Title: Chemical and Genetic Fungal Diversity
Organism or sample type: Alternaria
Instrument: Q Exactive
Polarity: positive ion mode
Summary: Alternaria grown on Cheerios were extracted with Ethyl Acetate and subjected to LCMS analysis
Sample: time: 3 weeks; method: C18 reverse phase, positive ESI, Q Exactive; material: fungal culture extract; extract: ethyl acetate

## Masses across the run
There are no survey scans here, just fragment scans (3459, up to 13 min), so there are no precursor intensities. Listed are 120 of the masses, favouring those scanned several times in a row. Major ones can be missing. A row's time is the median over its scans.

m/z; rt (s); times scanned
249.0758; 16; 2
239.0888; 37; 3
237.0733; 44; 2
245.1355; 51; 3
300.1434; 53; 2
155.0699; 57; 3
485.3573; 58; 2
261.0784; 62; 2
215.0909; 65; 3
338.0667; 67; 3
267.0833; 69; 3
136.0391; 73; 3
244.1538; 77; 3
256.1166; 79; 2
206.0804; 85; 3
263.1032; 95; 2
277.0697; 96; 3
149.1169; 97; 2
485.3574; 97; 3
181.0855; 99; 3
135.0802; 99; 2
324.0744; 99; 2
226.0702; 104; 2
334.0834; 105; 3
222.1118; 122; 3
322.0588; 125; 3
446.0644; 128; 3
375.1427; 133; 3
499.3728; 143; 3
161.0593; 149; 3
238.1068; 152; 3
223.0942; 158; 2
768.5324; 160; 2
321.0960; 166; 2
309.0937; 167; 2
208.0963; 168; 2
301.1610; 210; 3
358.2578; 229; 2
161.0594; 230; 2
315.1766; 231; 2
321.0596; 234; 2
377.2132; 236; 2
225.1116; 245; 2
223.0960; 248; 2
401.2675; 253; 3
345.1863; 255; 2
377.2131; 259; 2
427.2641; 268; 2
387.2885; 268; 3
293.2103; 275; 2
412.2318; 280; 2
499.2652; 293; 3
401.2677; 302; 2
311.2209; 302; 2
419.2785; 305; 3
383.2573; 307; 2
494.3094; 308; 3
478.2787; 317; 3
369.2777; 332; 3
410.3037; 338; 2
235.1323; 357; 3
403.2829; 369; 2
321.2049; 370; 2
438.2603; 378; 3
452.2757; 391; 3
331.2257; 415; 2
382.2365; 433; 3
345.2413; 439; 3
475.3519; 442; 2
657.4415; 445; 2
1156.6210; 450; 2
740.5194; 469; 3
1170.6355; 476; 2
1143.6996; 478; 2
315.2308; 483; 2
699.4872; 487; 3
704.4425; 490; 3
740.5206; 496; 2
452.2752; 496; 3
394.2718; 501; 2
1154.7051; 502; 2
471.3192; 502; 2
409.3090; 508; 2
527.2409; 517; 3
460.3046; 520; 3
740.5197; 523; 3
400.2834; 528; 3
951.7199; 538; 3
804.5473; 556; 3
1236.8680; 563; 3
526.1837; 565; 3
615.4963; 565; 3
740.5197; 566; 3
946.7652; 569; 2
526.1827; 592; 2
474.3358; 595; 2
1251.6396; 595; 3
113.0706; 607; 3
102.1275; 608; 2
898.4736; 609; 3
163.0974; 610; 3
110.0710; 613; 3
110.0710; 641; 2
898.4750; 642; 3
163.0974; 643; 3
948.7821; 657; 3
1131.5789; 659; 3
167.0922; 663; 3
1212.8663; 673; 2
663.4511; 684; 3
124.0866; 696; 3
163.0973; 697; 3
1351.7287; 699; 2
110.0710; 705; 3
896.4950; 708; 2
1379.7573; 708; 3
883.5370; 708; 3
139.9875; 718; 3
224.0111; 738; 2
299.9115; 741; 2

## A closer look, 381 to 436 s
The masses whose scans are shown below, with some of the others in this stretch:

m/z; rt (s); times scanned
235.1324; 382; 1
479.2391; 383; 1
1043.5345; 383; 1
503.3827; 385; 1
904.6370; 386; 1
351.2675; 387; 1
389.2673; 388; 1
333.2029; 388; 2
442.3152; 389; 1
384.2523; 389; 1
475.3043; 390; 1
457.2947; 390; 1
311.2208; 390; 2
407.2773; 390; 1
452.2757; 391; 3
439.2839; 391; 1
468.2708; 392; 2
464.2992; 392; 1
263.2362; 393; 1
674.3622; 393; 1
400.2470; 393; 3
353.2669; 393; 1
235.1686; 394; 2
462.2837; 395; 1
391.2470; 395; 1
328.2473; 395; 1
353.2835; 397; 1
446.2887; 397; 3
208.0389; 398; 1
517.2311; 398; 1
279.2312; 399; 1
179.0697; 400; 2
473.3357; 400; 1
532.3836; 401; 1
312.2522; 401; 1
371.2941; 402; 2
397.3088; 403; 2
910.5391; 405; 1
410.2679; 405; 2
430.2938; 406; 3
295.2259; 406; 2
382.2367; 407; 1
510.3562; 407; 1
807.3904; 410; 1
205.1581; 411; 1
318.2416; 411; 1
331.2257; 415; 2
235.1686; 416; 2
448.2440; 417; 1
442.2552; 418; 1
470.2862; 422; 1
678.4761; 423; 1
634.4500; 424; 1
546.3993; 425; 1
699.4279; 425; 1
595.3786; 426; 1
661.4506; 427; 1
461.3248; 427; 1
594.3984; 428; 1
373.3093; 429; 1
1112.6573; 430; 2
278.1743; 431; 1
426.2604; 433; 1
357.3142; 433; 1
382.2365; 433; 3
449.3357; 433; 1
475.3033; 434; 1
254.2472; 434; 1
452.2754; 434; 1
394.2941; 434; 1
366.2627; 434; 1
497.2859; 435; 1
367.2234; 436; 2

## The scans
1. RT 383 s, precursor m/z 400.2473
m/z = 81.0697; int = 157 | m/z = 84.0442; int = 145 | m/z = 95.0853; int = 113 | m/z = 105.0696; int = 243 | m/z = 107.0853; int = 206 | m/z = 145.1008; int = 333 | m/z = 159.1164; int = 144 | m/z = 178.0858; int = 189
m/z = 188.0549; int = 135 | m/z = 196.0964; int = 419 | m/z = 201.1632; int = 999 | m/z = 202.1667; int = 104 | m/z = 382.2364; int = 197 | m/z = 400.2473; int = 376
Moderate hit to Altersetin, C1CC(C)CC2C=CC(C=CC=CC)C(C)(C(O)=C3C(=O)C(C(C)O)N=C3O)C12; C24H33NO4 as [M+H]+. The formula is firmer than the structure. Could also be CC=CC=CC1C=CC2CC(C)CCC2C1(C)C(=O)c1c(O)[nH]c(C(C)O)c1O. Class: Organoheterocyclic compounds / Pyrrolines.
Peaks: m/z 81.0697 C6H9+; m/z 84.0442 C4H6NO+; m/z 95.0853 C7H11+; m/z 105.0696 C8H9+; m/z 107.0853 C8H11+; m/z 145.1008 C11H13+; m/z 159.1164 C12H15+; m/z 178.0858 C10H12NO2+; m/z 196.0964 C10H14NO3+; m/z 201.1632 C15H21+; m/z 382.2364 C24H32NO3+; m/z 400.2473 C24H34NO4+ (precursor)

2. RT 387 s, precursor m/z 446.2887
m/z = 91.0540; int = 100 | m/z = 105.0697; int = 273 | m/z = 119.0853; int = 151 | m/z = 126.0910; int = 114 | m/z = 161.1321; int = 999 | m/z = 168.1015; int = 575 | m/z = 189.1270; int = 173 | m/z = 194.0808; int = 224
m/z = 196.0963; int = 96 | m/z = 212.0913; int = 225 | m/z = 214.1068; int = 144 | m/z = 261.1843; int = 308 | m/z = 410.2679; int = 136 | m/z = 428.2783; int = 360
The ion is C26H40NO5+. Confidence 0.98.
Peaks: m/z 91.0540 C7H7+; m/z 105.0697 C8H9+; m/z 119.0853 C9H11+; m/z 126.0910 C7H12NO+; m/z 161.1321 C12H17+; m/z 168.1015 C9H14NO2+; m/z 189.1270 C13H17O+; m/z 194.0808 C10H12NO3+; m/z 196.0963 C10H14NO3+; m/z 212.0913 C10H14NO4+; m/z 214.1068 C10H16NO4+; m/z 261.1843 C17H25O2+; m/z 410.2679 C26H36NO3+; m/z 428.2783 C26H38NO4+

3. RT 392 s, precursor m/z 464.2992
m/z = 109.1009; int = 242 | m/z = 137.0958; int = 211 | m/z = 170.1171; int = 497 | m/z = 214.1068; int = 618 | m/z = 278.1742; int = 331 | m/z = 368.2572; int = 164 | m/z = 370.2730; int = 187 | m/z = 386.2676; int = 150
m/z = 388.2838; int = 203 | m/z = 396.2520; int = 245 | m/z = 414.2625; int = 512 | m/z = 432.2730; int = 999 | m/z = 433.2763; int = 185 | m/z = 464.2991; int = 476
The ion is C26H42NO6+. Confidence 0.99.
Peaks: m/z 109.1009 C8H13+; m/z 137.0958 C9H13O+; m/z 170.1171 C9H16NO2+; m/z 214.1068 C10H16NO4+; m/z 278.1742 C16H24NO3+; m/z 368.2572 C24H34NO2+; m/z 370.2730 C24H36NO2+; m/z 386.2676 C24H36NO3+; m/z 388.2838 C24H38NO3+; m/z 396.2520 C25H34NO3+; m/z 414.2625 C25H36NO4+; m/z 432.2730 C25H38NO5+; m/z 464.2991 C26H42NO6+ (precursor)

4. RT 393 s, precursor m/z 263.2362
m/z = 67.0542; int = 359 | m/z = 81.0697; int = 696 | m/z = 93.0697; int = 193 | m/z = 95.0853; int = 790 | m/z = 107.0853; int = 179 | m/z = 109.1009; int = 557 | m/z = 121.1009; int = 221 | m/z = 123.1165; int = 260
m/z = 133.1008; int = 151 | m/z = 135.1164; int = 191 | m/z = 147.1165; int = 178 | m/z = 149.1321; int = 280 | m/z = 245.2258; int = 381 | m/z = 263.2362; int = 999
The ion is C18H31O+. Confidence 1.00. Likely class: Fatty Acyls.
Peaks: m/z 67.0542 C5H7+; m/z 81.0697 C6H9+; m/z 93.0697 C7H9+; m/z 95.0853 C7H11+; m/z 107.0853 C8H11+; m/z 109.1009 C8H13+; m/z 121.1009 C9H13+; m/z 123.1165 C9H15+; m/z 133.1008 C10H13+; m/z 135.1164 C10H15+; m/z 147.1165 C11H15+; m/z 149.1321 C11H17+; m/z 245.2258 C18H29+; m/z 263.2362 C18H31O+ (precursor)

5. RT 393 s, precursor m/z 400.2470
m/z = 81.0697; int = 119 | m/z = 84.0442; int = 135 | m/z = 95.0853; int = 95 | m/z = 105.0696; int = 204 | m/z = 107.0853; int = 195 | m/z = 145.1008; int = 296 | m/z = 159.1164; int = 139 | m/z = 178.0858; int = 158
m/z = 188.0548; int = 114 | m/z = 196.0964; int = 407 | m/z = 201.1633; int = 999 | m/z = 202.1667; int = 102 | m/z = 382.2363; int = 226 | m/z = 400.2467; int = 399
Putatively Altersetin (C24H33NO4, [M+H]+): C(C=CC)=CC1C=CC2CC(C)CCC2C1(C)C(O)=C1C(=O)C(C(C)O)N=C1O Ambiguous: CC=CC=CC1C=CC2CC(C)CCC2C1(C)C(=O)c1c(O)[nH]c(C(C)O)c1O fits too. Belongs to Organoheterocyclic compounds > Pyrrolines.
Peaks: m/z 81.0697 C6H9+; m/z 84.0442 C4H6NO+; m/z 95.0853 C7H11+; m/z 105.0696 C8H9+; m/z 107.0853 C8H11+; m/z 145.1008 C11H13+; m/z 159.1164 C12H15+; m/z 178.0858 C10H12NO2+; m/z 196.0964 C10H14NO3+; m/z 201.1633 C15H21+; m/z 382.2363 C24H32NO3+; m/z 400.2467 C24H34NO4+ (precursor)

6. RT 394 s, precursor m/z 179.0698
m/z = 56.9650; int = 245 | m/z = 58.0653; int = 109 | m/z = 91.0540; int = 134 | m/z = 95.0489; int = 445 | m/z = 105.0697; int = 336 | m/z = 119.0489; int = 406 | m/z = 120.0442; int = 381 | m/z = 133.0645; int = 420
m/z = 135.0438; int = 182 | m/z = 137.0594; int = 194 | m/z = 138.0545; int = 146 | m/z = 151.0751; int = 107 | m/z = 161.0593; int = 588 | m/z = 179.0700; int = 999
Likely formula C10H10O3 ([M+H]+, ion C10H11O3+). Confidence 0.89.
Peaks: m/z 91.0540 C7H7+; m/z 95.0489 C6H7O+; m/z 105.0697 C8H9+; m/z 119.0489 C8H7O+; m/z 133.0645 C9H9O+; m/z 135.0438 C8H7O2+; m/z 137.0594 C8H9O2+; m/z 151.0751 C9H11O2+; m/z 161.0593 C10H9O2+; m/z 179.0700 C10H11O3+ (precursor)

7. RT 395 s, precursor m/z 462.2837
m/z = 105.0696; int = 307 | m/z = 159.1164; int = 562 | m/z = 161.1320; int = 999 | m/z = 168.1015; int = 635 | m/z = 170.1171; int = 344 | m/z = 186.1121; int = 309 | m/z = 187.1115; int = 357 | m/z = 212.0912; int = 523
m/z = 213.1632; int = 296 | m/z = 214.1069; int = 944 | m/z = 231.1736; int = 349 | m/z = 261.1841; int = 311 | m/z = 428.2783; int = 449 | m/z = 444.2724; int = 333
The ion is C26H40NO6+. Confidence 1.00.
Peaks: m/z 105.0696 C8H9+; m/z 159.1164 C12H15+; m/z 161.1320 C12H17+; m/z 168.1015 C9H14NO2+; m/z 170.1171 C9H16NO2+; m/z 186.1121 C9H16NO3+; m/z 187.1115 C13H15O+; m/z 212.0912 C10H14NO4+; m/z 213.1632 C16H21+; m/z 214.1069 C10H16NO4+; m/z 231.1736 C16H23O+; m/z 261.1841 C17H25O2+; m/z 444.2724 C26H38NO5+

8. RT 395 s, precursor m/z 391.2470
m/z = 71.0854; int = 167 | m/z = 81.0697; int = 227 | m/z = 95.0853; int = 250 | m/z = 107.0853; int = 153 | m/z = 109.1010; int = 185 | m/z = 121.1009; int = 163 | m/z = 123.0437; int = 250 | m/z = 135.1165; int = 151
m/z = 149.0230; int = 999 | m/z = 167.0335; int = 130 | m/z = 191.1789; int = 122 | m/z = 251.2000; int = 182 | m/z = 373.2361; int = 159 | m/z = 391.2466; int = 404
The ion is C23H35O5+. Confidence 1.00. Likely class: Prenol lipids.
Peaks: m/z 71.0854 C5H11+; m/z 81.0697 C6H9+; m/z 95.0853 C7H11+; m/z 107.0853 C8H11+; m/z 109.1010 C8H13+; m/z 121.1009 C9H13+; m/z 123.0437 C7H7O2+; m/z 135.1165 C10H15+; m/z 149.0230 C8H5O3+; m/z 167.0335 C8H7O4+; m/z 191.1789 C14H23+; m/z 251.2000 C16H27O2+; m/z 373.2361 C23H33O4+; m/z 391.2466 C23H35O5+ (precursor)

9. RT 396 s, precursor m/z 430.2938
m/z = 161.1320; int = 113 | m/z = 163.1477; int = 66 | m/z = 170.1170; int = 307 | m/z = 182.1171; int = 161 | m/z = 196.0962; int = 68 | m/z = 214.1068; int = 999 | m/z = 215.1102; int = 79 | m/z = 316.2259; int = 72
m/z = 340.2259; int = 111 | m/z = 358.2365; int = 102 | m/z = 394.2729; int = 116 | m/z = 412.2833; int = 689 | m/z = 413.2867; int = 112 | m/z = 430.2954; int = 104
C26H39NO4, [M+H]+, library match (level 2). SMILES C1(C)OC1(C)C1C=CC2CC(C)CC(C)C2C1C(=O)c1c(O)c(C(C)CC)n(C)c1O.
Peaks: m/z 161.1320 C12H17+; m/z 163.1477 C12H19+; m/z 170.1170 C9H16NO2+; m/z 182.1171 C10H16NO2+; m/z 196.0962 C10H14NO3+; m/z 214.1068 C10H16NO4+; m/z 316.2259 C20H30NO2+; m/z 340.2259 C22H30NO2+; m/z 358.2365 C22H32NO3+; m/z 394.2729 C26H36NO2+; m/z 412.2833 C26H38NO3+; m/z 430.2954 C26H40NO4+ (precursor)

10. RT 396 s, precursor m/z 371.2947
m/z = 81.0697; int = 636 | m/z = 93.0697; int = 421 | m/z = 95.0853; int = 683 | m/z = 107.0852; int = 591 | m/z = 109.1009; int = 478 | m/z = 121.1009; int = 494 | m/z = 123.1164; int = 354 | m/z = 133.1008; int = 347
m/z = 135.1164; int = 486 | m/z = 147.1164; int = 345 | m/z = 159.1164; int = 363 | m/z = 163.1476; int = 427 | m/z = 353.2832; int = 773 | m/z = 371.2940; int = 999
Level 3: related to the [M+H-H2O]+ ion of terpestacin, CC1=CCC2(C)C(=O)C(O)=C(C(C)CO)C2CC=C(C)C(O)CCC(C)=CCC1, with +H2 -O (-13.9793 Da). 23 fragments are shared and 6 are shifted. Ion formula C25H39O2+. Reads as a carbonyl reduced to CH2. Treat the relationship as a lead only.
Peaks: m/z 81.0697 C6H9+; m/z 93.0697 C7H9+; m/z 95.0853 C7H11+; m/z 107.0852 C8H11+; m/z 109.1009 C8H13+; m/z 121.1009 C9H13+; m/z 123.1164 C9H15+; m/z 133.1008 C10H13+; m/z 135.1164 C10H15+; m/z 147.1164 C11H15+; m/z 159.1164 C12H15+; m/z 163.1476 C12H19+; m/z 353.2832 C25H37O+; m/z 371.2940 C25H39O2+ (precursor)

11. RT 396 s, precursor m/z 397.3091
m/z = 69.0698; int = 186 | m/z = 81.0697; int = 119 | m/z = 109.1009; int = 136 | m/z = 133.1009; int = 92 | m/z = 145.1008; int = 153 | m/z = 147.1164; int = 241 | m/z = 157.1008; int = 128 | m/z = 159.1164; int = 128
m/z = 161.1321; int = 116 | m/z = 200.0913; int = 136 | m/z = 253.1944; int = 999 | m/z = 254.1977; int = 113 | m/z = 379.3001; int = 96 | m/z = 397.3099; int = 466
The ion is C27H41O2+. Confidence 1.00.
Peaks: m/z 69.0698 C5H9+; m/z 81.0697 C6H9+; m/z 109.1009 C8H13+; m/z 133.1009 C10H13+; m/z 145.1008 C11H13+; m/z 147.1164 C11H15+; m/z 157.1008 C12H13+; m/z 159.1164 C12H15+; m/z 161.1321 C12H17+; m/z 253.1944 C19H25+; m/z 397.3099 C27H41O2+ (precursor)

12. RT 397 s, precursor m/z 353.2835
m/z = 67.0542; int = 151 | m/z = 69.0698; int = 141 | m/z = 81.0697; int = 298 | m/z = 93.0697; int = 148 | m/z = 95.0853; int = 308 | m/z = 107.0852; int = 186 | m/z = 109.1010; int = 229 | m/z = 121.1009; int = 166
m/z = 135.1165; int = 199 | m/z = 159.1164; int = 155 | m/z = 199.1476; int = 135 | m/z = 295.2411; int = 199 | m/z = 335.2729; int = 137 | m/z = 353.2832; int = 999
The ion is C25H37O+. This ion alone may not settle the call. Confidence 0.93.
Peaks: m/z 67.0542 C5H7+; m/z 69.0698 C5H9+; m/z 81.0697 C6H9+; m/z 93.0697 C7H9+; m/z 95.0853 C7H11+; m/z 107.0852 C8H11+; m/z 109.1010 C8H13+; m/z 121.1009 C9H13+; m/z 135.1165 C10H15+; m/z 159.1164 C12H15+; m/z 199.1476 C15H19+; m/z 295.2411 C22H31+; m/z 335.2729 C25H35+; m/z 353.2832 C25H37O+ (precursor)

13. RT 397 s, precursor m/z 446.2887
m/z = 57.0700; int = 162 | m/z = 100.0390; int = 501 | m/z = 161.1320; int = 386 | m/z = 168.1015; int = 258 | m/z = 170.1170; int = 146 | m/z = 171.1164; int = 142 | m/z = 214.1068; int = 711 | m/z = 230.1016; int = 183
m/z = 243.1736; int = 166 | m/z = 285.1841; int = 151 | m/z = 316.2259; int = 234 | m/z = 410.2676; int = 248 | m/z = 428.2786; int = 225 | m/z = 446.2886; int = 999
The ion is C26H40NO5+. Confidence 1.00.
Peaks: m/z 57.0700 C4H9+; m/z 100.0390 C4H6NO2+; m/z 161.1320 C12H17+; m/z 168.1015 C9H14NO2+; m/z 170.1170 C9H16NO2+; m/z 171.1164 C13H15+; m/z 214.1068 C10H16NO4+; m/z 230.1016 C10H16NO5+; m/z 243.1736 C17H23O+; m/z 285.1841 C19H25O2+; m/z 316.2259 C20H30NO2+; m/z 410.2676 C26H36NO3+; m/z 428.2786 C26H38NO4+; m/z 446.2886 C26H40NO5+ (precursor)

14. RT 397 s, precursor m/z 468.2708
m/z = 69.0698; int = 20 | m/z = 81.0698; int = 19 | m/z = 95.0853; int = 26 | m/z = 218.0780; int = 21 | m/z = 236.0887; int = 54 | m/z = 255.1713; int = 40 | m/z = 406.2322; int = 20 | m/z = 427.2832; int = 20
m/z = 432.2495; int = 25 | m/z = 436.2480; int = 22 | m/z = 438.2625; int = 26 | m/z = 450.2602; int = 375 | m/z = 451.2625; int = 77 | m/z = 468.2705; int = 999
Likely formula C26H39NO5 ([M+Na]+, ion C26H39NNaO5+). Confidence 0.91.
Peaks: m/z 69.0698 C5H9+; m/z 81.0698 C6H9+; m/z 95.0853 C7H11+; m/z 218.0780 C10H13NNaO3+; m/z 236.0887 C10H15NNaO4+; m/z 255.1713 C16H24NaO+; m/z 450.2602 C26H37NNaO4+; m/z 468.2705 C26H39NNaO5+ (precursor)

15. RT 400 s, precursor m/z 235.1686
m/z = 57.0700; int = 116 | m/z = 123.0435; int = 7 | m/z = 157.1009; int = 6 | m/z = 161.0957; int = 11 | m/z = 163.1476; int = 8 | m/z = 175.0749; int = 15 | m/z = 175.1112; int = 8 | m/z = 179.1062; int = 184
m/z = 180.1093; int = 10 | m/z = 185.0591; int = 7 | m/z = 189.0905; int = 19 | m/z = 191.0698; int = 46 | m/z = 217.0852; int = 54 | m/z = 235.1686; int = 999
Likely formula C15H22O2 ([M+H]+, ion C15H23O2+). Confidence 0.96.
Ranked candidates for C15H22O2 [M+H]+: 3,5-Ditert-butyl-4-hydroxybenzaldehyde, CC(C)(C)c1cc(C=O)cc(C(C)(C)C)c1O, p=0.19; 3,5-Di-tert-butylsalicylaldehyde, CC(C)(C)c1cc(C=O)c(O)c(C(C)(C)C)c1, p=0.19; 3,5-Di-tert-butylbenzoic acid, CC(C)(C)c1cc(C(=O)O)cc(C(C)(C)C)c1, p=0.04; not listed, p=0.58
Peaks: m/z 57.0700 C4H9+; m/z 123.0435 C7H7O2+; m/z 161.0957 C11H13O+; m/z 163.1476 C12H19+; m/z 175.1112 C12H15O+; m/z 179.1062 C11H15O2+; m/z 235.1686 C15H23O2+ (precursor)

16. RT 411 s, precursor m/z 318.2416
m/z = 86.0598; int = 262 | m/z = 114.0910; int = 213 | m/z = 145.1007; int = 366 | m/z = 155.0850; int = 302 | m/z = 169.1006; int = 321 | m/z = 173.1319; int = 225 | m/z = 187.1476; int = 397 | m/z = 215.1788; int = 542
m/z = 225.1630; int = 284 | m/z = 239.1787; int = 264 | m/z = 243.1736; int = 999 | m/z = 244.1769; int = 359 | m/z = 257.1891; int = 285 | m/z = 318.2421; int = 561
The ion is C20H32NO2+. This ion alone may not settle the call. Confidence 0.93.
Peaks: m/z 86.0598 C4H8NO+; m/z 114.0910 C6H12NO+; m/z 145.1007 C11H13+; m/z 155.0850 C12H11+; m/z 169.1006 C13H13+; m/z 173.1319 C13H17+; m/z 187.1476 C14H19+; m/z 215.1788 C16H23+; m/z 225.1630 C17H21+; m/z 239.1787 C18H23+; m/z 243.1736 C17H23O+; m/z 257.1891 C18H25O+; m/z 318.2421 C20H32NO2+ (precursor)

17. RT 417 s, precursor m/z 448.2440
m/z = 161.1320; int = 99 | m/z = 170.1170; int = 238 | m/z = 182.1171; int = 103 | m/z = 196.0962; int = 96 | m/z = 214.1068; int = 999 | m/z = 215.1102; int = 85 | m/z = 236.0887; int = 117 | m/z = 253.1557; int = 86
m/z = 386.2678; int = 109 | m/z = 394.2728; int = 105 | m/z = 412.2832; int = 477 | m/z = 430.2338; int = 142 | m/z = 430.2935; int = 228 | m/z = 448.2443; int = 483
The ion is C26H35NNaO4+. This ion alone may not settle the call. Confidence 0.90.
Peaks: m/z 161.1320 C12H17+; m/z 170.1170 C9H16NO2+; m/z 182.1171 C10H16NO2+; m/z 196.0962 C10H14NO3+; m/z 214.1068 C10H16NO4+; m/z 236.0887 C10H15NNaO4+; m/z 253.1557 C16H22NaO+; m/z 430.2338 C26H33NNaO3+; m/z 448.2443 C26H35NNaO4+ (precursor)

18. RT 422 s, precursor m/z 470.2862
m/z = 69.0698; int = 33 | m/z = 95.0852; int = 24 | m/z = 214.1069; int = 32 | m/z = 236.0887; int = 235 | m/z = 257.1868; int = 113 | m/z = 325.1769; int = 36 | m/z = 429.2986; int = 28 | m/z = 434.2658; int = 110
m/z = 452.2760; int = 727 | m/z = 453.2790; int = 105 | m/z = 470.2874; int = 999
Likely formula C26H41NO5 ([M+Na]+, ion C26H41NNaO5+). Confidence 0.97.
Peaks: m/z 69.0698 C5H9+; m/z 214.1069 C10H16NO4+; m/z 236.0887 C10H15NNaO4+; m/z 257.1868 C16H26NaO+; m/z 325.1769 C19H26NaO3+; m/z 452.2760 C26H39NNaO4+; m/z 470.2874 C26H41NNaO5+ (precursor)

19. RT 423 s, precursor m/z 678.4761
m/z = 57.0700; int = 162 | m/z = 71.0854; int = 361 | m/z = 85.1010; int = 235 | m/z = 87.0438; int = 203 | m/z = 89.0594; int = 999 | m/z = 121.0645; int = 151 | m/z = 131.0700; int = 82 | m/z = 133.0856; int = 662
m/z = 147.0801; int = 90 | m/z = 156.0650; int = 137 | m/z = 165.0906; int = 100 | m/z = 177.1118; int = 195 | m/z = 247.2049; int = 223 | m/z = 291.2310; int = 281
Tentatively CCCCCCCCCc1ccc(OCCOCCOCCOCCOCCOCCOCCOCCOCCOCCO)cc1 or a related isomer (C35H64O11, [M+NH4]+). Confidence 0.52.
Ranked candidates for C35H64O11 [M+NH4]+: CCCCCCCCCc1ccc(OCCOCCOCCOCCOCCOCCOCCOCCOCCOCCO)cc1, p=0.17; CCCCCCC(C)(C)c1ccc(OCCOCCOCCOCCOCCOCCOCCOCCOCCOCCO)cc1, p=0.14; CC(C)CC(C)CC(C)c1ccc(OCCOCCOCCOCCOCCOCCOCCOCCOCCOCCO)cc1, p=0.06; not listed, p=0.63
Peaks: m/z 57.0700 C4H9+; m/z 71.0854 C5H11+; m/z 85.1010 C6H13+; m/z 87.0438 C4H7O2+; m/z 89.0594 C4H9O2+; m/z 121.0645 C8H9O+; m/z 131.0700 C6H11O3+; m/z 133.0856 C6H13O3+; m/z 147.0801 C10H11O+; m/z 156.0650 C7H10NO3+; m/z 165.0906 C10H13O2+; m/z 177.1118 C8H17O4+; m/z 247.2049 C17H27O+; m/z 291.2310 C19H31O2+

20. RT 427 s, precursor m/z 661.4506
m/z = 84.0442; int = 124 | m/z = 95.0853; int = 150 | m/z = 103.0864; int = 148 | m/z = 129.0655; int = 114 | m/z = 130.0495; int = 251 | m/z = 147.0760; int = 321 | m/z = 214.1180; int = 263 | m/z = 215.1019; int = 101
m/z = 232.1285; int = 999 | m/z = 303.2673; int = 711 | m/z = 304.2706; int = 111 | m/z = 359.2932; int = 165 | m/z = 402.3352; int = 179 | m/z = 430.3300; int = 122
Comes out with scan 19, and the two masses fit one molecule, C35H64O11, as [M+NH4]+ there and [M+H]+ here. From this scan alone: Likely formula C36H60N4O7 ([M+H]+, ion C36H61N4O7+). Confidence 0.93. Likely class: Peptidomimetics.
Ranked candidates for C36H60N4O7 [M+H]+: CCCCCCC(C)CCC=C(C)C=CC(=O)C(C)CCC1OC(=O)C(CCC(N)=O)NC(=O)C(C)CNC(=O)C(C)NC(=O)C1C (in silico), p=0.13; C=C1NC(=O)C(C)C(CCC(C)C(=O)C=CC(C)CCC(C)CCCCCCC)OC(=O)C(CCC(N)=O)NC(=O)C(C)CNC1=O (in silico), p=0.03; not listed, p=0.84
Peaks: m/z 84.0442 C4H6NO+; m/z 95.0853 C7H11+; m/z 103.0864 C4H11N2O+; m/z 129.0655 C5H9N2O2+; m/z 130.0495 C5H8NO3+; m/z 147.0760 C5H11N2O3+; m/z 214.1180 C9H16N3O3+; m/z 215.1019 C9H15N2O4+; m/z 232.1285 C9H18N3O4+; m/z 303.2673 C21H35O+; m/z 359.2932 C24H39O2+; m/z 402.3352 C26H44NO2+; m/z 430.3300 C27H44NO3+

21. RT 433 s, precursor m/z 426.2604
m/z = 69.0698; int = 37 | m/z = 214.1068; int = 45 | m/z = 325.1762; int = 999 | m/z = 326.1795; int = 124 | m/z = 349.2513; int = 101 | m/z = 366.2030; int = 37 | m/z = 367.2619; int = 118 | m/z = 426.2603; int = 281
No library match. Candidate ion formulas, none certain: C19H41NO7P+, score 0.69. Top candidate: [M+H]+ of C19H40NO7P. Assuming C19H41NO7P+: assigned ions: 325.1762 C14H30O6P+, 214.1068 C10H16NO4+.

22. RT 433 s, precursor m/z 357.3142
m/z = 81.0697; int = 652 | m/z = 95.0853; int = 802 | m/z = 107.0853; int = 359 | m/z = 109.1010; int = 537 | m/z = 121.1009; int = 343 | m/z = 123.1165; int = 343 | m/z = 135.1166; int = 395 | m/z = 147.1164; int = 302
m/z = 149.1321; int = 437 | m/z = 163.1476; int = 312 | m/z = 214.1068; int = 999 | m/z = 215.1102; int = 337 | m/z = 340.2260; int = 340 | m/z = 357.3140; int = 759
Likely formula C25H40O ([M+H]+, ion C25H41O+). Confidence 0.73.
Peaks: m/z 81.0697 C6H9+; m/z 95.0853 C7H11+; m/z 107.0853 C8H11+; m/z 109.1010 C8H13+; m/z 121.1009 C9H13+; m/z 123.1165 C9H15+; m/z 135.1166 C10H15+; m/z 147.1164 C11H15+; m/z 149.1321 C11H17+; m/z 163.1476 C12H19+; m/z 357.3140 C25H41O+ (precursor)

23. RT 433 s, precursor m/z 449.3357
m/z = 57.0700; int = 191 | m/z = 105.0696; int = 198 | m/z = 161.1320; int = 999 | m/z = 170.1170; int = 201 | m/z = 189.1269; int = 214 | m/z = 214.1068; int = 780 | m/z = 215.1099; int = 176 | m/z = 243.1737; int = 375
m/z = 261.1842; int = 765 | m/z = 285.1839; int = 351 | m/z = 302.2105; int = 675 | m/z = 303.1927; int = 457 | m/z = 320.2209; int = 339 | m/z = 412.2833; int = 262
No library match. Candidate ion formulas, none certain: C26H45N2O4+, score 0.29. Fragments with one fitting formula: 170.1170 C9H16NO2+, 161.1320 C12H17+, 105.0696 C8H9+, 57.0700 C4H9+.

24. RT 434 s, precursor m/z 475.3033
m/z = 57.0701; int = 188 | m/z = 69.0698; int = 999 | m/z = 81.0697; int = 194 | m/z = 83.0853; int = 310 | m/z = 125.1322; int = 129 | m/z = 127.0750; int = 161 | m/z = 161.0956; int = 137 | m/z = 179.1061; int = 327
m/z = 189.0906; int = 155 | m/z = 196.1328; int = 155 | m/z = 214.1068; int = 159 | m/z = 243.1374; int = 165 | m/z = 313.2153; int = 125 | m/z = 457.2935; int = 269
Likely formula C28H42O6 ([M+H]+, ion C28H43O6+). Confidence 0.76.
Peaks: m/z 57.0701 C4H9+; m/z 69.0698 C5H9+; m/z 81.0697 C6H9+; m/z 83.0853 C6H11+; m/z 125.1322 C9H17+; m/z 127.0750 C7H11O2+; m/z 161.0956 C11H13O+; m/z 179.1061 C11H15O2+; m/z 189.0906 C12H13O2+; m/z 243.1374 C16H19O2+; m/z 313.2153 C21H29O2+; m/z 457.2935 C28H41O5+

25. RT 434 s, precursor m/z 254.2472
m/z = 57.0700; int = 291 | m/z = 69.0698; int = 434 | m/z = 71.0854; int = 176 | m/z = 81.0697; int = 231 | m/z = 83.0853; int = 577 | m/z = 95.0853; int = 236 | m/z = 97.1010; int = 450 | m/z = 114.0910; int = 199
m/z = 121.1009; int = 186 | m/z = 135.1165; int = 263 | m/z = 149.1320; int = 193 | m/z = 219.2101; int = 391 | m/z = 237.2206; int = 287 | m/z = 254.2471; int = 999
Likely formula C16H31NO ([M+H]+, ion C16H32NO+). Confidence 0.75. Likely class: Fatty Acyls.
Peaks: m/z 57.0700 C4H9+; m/z 69.0698 C5H9+; m/z 71.0854 C5H11+; m/z 81.0697 C6H9+; m/z 83.0853 C6H11+; m/z 95.0853 C7H11+; m/z 97.1010 C7H13+; m/z 114.0910 C6H12NO+; m/z 121.1009 C9H13+; m/z 135.1165 C10H15+; m/z 219.2101 C16H27+; m/z 237.2206 C16H29O+; m/z 254.2471 C16H32NO+ (precursor)

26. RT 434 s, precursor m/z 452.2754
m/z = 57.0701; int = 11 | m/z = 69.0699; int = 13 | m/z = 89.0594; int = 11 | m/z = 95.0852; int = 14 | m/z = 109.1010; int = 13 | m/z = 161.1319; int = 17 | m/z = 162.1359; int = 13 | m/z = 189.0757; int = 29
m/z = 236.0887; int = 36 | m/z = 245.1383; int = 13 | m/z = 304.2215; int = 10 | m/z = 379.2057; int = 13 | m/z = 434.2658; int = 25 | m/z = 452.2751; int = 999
Likely formula C26H39NO4 ([M+Na]+, ion C26H39NNaO4+). A better scan would help confirm this. Confidence 0.87.
Peaks: m/z 57.0701 C4H9+; m/z 69.0699 C5H9+; m/z 95.0852 C7H11+; m/z 109.1010 C8H13+; m/z 161.1319 C12H17+; m/z 189.0757 C9H12NNaO2+•; m/z 236.0887 C10H15NNaO4+; m/z 245.1383 C13H20NNaO2+•; m/z 434.2658 C26H37NNaO3+; m/z 452.2751 C26H39NNaO4+ (precursor)

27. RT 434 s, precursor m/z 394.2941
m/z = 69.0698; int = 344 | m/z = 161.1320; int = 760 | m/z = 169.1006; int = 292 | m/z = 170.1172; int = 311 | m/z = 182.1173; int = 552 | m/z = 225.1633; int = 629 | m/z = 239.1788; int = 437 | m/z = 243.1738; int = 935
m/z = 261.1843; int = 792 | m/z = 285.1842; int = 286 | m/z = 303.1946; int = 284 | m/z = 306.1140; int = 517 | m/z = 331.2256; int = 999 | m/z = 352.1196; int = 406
The ion is C23H40NO4+. A better scan would help confirm this. Confidence 0.95.
Peaks: m/z 69.0698 C5H9+; m/z 161.1320 C12H17+; m/z 169.1006 C13H13+; m/z 170.1172 C9H16NO2+; m/z 182.1173 C10H16NO2+; m/z 261.1843 C17H25O2+; m/z 331.2256 C21H31O3+

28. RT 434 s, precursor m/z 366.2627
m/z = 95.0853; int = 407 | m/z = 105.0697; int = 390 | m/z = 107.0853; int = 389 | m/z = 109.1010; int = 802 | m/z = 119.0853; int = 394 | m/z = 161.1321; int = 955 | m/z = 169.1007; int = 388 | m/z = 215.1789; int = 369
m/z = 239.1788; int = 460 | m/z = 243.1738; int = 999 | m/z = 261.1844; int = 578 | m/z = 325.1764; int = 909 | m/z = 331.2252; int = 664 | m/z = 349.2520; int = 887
The ion is C21H36NO4+. This ion alone may not settle the call. Confidence 0.91.
Peaks: m/z 95.0853 C7H11+; m/z 105.0697 C8H9+; m/z 107.0853 C8H11+; m/z 109.1010 C8H13+; m/z 119.0853 C9H11+; m/z 161.1321 C12H17+; m/z 169.1007 C13H13+; m/z 215.1789 C16H23+; m/z 239.1788 C18H23+; m/z 261.1844 C17H25O2+; m/z 331.2252 C21H31O3+

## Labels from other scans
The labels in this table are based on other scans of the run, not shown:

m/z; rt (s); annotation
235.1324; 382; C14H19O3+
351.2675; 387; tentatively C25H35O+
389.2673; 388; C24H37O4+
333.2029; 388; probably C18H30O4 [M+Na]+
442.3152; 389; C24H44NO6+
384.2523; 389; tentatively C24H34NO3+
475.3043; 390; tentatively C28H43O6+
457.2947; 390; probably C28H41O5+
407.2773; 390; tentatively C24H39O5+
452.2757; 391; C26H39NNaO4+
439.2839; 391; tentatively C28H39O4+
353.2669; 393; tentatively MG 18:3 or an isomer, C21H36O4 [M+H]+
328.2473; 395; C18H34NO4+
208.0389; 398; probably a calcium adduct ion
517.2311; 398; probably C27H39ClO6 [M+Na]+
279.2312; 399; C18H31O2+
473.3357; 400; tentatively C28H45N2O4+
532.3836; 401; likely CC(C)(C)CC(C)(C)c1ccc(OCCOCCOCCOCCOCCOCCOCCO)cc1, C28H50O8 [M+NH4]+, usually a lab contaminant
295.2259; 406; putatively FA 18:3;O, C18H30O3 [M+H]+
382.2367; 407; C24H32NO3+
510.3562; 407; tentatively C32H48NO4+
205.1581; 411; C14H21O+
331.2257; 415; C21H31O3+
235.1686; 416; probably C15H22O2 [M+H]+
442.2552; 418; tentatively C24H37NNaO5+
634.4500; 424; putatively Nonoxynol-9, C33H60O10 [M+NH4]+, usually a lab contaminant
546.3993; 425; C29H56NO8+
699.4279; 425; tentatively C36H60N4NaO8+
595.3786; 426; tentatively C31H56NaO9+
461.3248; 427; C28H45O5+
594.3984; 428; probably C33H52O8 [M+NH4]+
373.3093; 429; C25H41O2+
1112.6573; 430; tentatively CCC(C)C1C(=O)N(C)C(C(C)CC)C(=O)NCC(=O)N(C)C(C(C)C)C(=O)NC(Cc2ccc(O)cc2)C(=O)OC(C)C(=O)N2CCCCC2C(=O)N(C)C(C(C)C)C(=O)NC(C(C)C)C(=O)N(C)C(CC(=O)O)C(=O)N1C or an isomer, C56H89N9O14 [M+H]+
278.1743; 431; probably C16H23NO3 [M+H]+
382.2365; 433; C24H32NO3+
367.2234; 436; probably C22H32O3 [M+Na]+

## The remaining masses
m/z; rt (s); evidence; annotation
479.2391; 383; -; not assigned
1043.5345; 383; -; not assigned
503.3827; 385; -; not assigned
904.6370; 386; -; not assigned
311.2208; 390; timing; probably [M+H]+ of the molecule that gives 333.2029 (C18H30O4)
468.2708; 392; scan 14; probably C26H39NO5 [M+Na]+
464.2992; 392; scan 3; C26H42NO6+
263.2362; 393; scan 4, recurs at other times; C18H31O+ (perhaps background, or a peak's tail)
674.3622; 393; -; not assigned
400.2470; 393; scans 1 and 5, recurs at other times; putatively Altersetin or an isomer, C24H33NO4 [M+H]+ (perhaps background, or a peak's tail)
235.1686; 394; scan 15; probably C15H22O2 [M+H]+
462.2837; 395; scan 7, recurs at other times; C26H40NO6+ (perhaps background, or a peak's tail)
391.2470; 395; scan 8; C23H35O5+
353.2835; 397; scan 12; probably C25H37O+
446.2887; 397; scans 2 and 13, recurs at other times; C26H40NO5+ (perhaps background, or a peak's tail)
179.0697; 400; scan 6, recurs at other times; probably C10H10O3 [M+H]+ (perhaps background, or a peak's tail)
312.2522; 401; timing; probably [M+NH4]+ of the molecule that gives 295.2259 (putatively FA 18:3;O)
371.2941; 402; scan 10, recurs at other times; C25H39O2+ (perhaps background, or a peak's tail)
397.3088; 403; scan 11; C27H41O2+
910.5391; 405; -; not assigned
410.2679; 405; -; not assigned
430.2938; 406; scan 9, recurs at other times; putatively CCC(C)c1c(O)c(C(=O)C2C3C(C)CC(C)CC3C=CC2C2(C)OC2C)c(O)n1C, C26H39NO4 [M+H]+ (perhaps background, or a peak's tail)
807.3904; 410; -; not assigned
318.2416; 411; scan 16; probably C20H32NO2+
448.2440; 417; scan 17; probably C26H35NNaO4+
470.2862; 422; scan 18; probably C26H41NO5 [M+Na]+
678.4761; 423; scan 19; tentatively CCCCCCCCCc1ccc(OCCOCCOCCOCCOCCOCCOCCOCCOCCOCCO)cc1 or an isomer, C35H64O11 [M+NH4]+, usually a lab contaminant
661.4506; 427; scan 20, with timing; probably C36H60N4O7 [M+H]+, though it may just be [M+H]+ of the molecule that gives 678.4761 (C35H64O11), usually a lab contaminant
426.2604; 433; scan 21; not assigned
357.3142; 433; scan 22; probably C25H40O [M+H]+
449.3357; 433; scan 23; not assigned
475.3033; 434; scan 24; probably C28H42O6 [M+H]+
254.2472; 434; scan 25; probably C16H31NO [M+H]+
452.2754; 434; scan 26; probably C26H39NO4 [M+Na]+
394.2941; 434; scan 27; probably C23H40NO4+
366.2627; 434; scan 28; probably C21H36NO4+
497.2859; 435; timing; probably [M+Na]+ of the molecule that gives 475.3033 (C28H42O6)

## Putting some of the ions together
- At 388 s, 2 masses probably come from one molecule, C18H30O4: 333.2029 [M+Na]+ and 311.2208 [M+H]+.
- At 406 s, 2 masses probably come from one molecule, putatively FA 18:3;O (C18H30O3): 295.2259 [M+H]+ and 312.2522 [M+NH4]+.
- At 434 s, 2 masses probably come from one molecule, C28H42O6: 475.3033 [M+H]+ and 497.2859 [M+Na]+.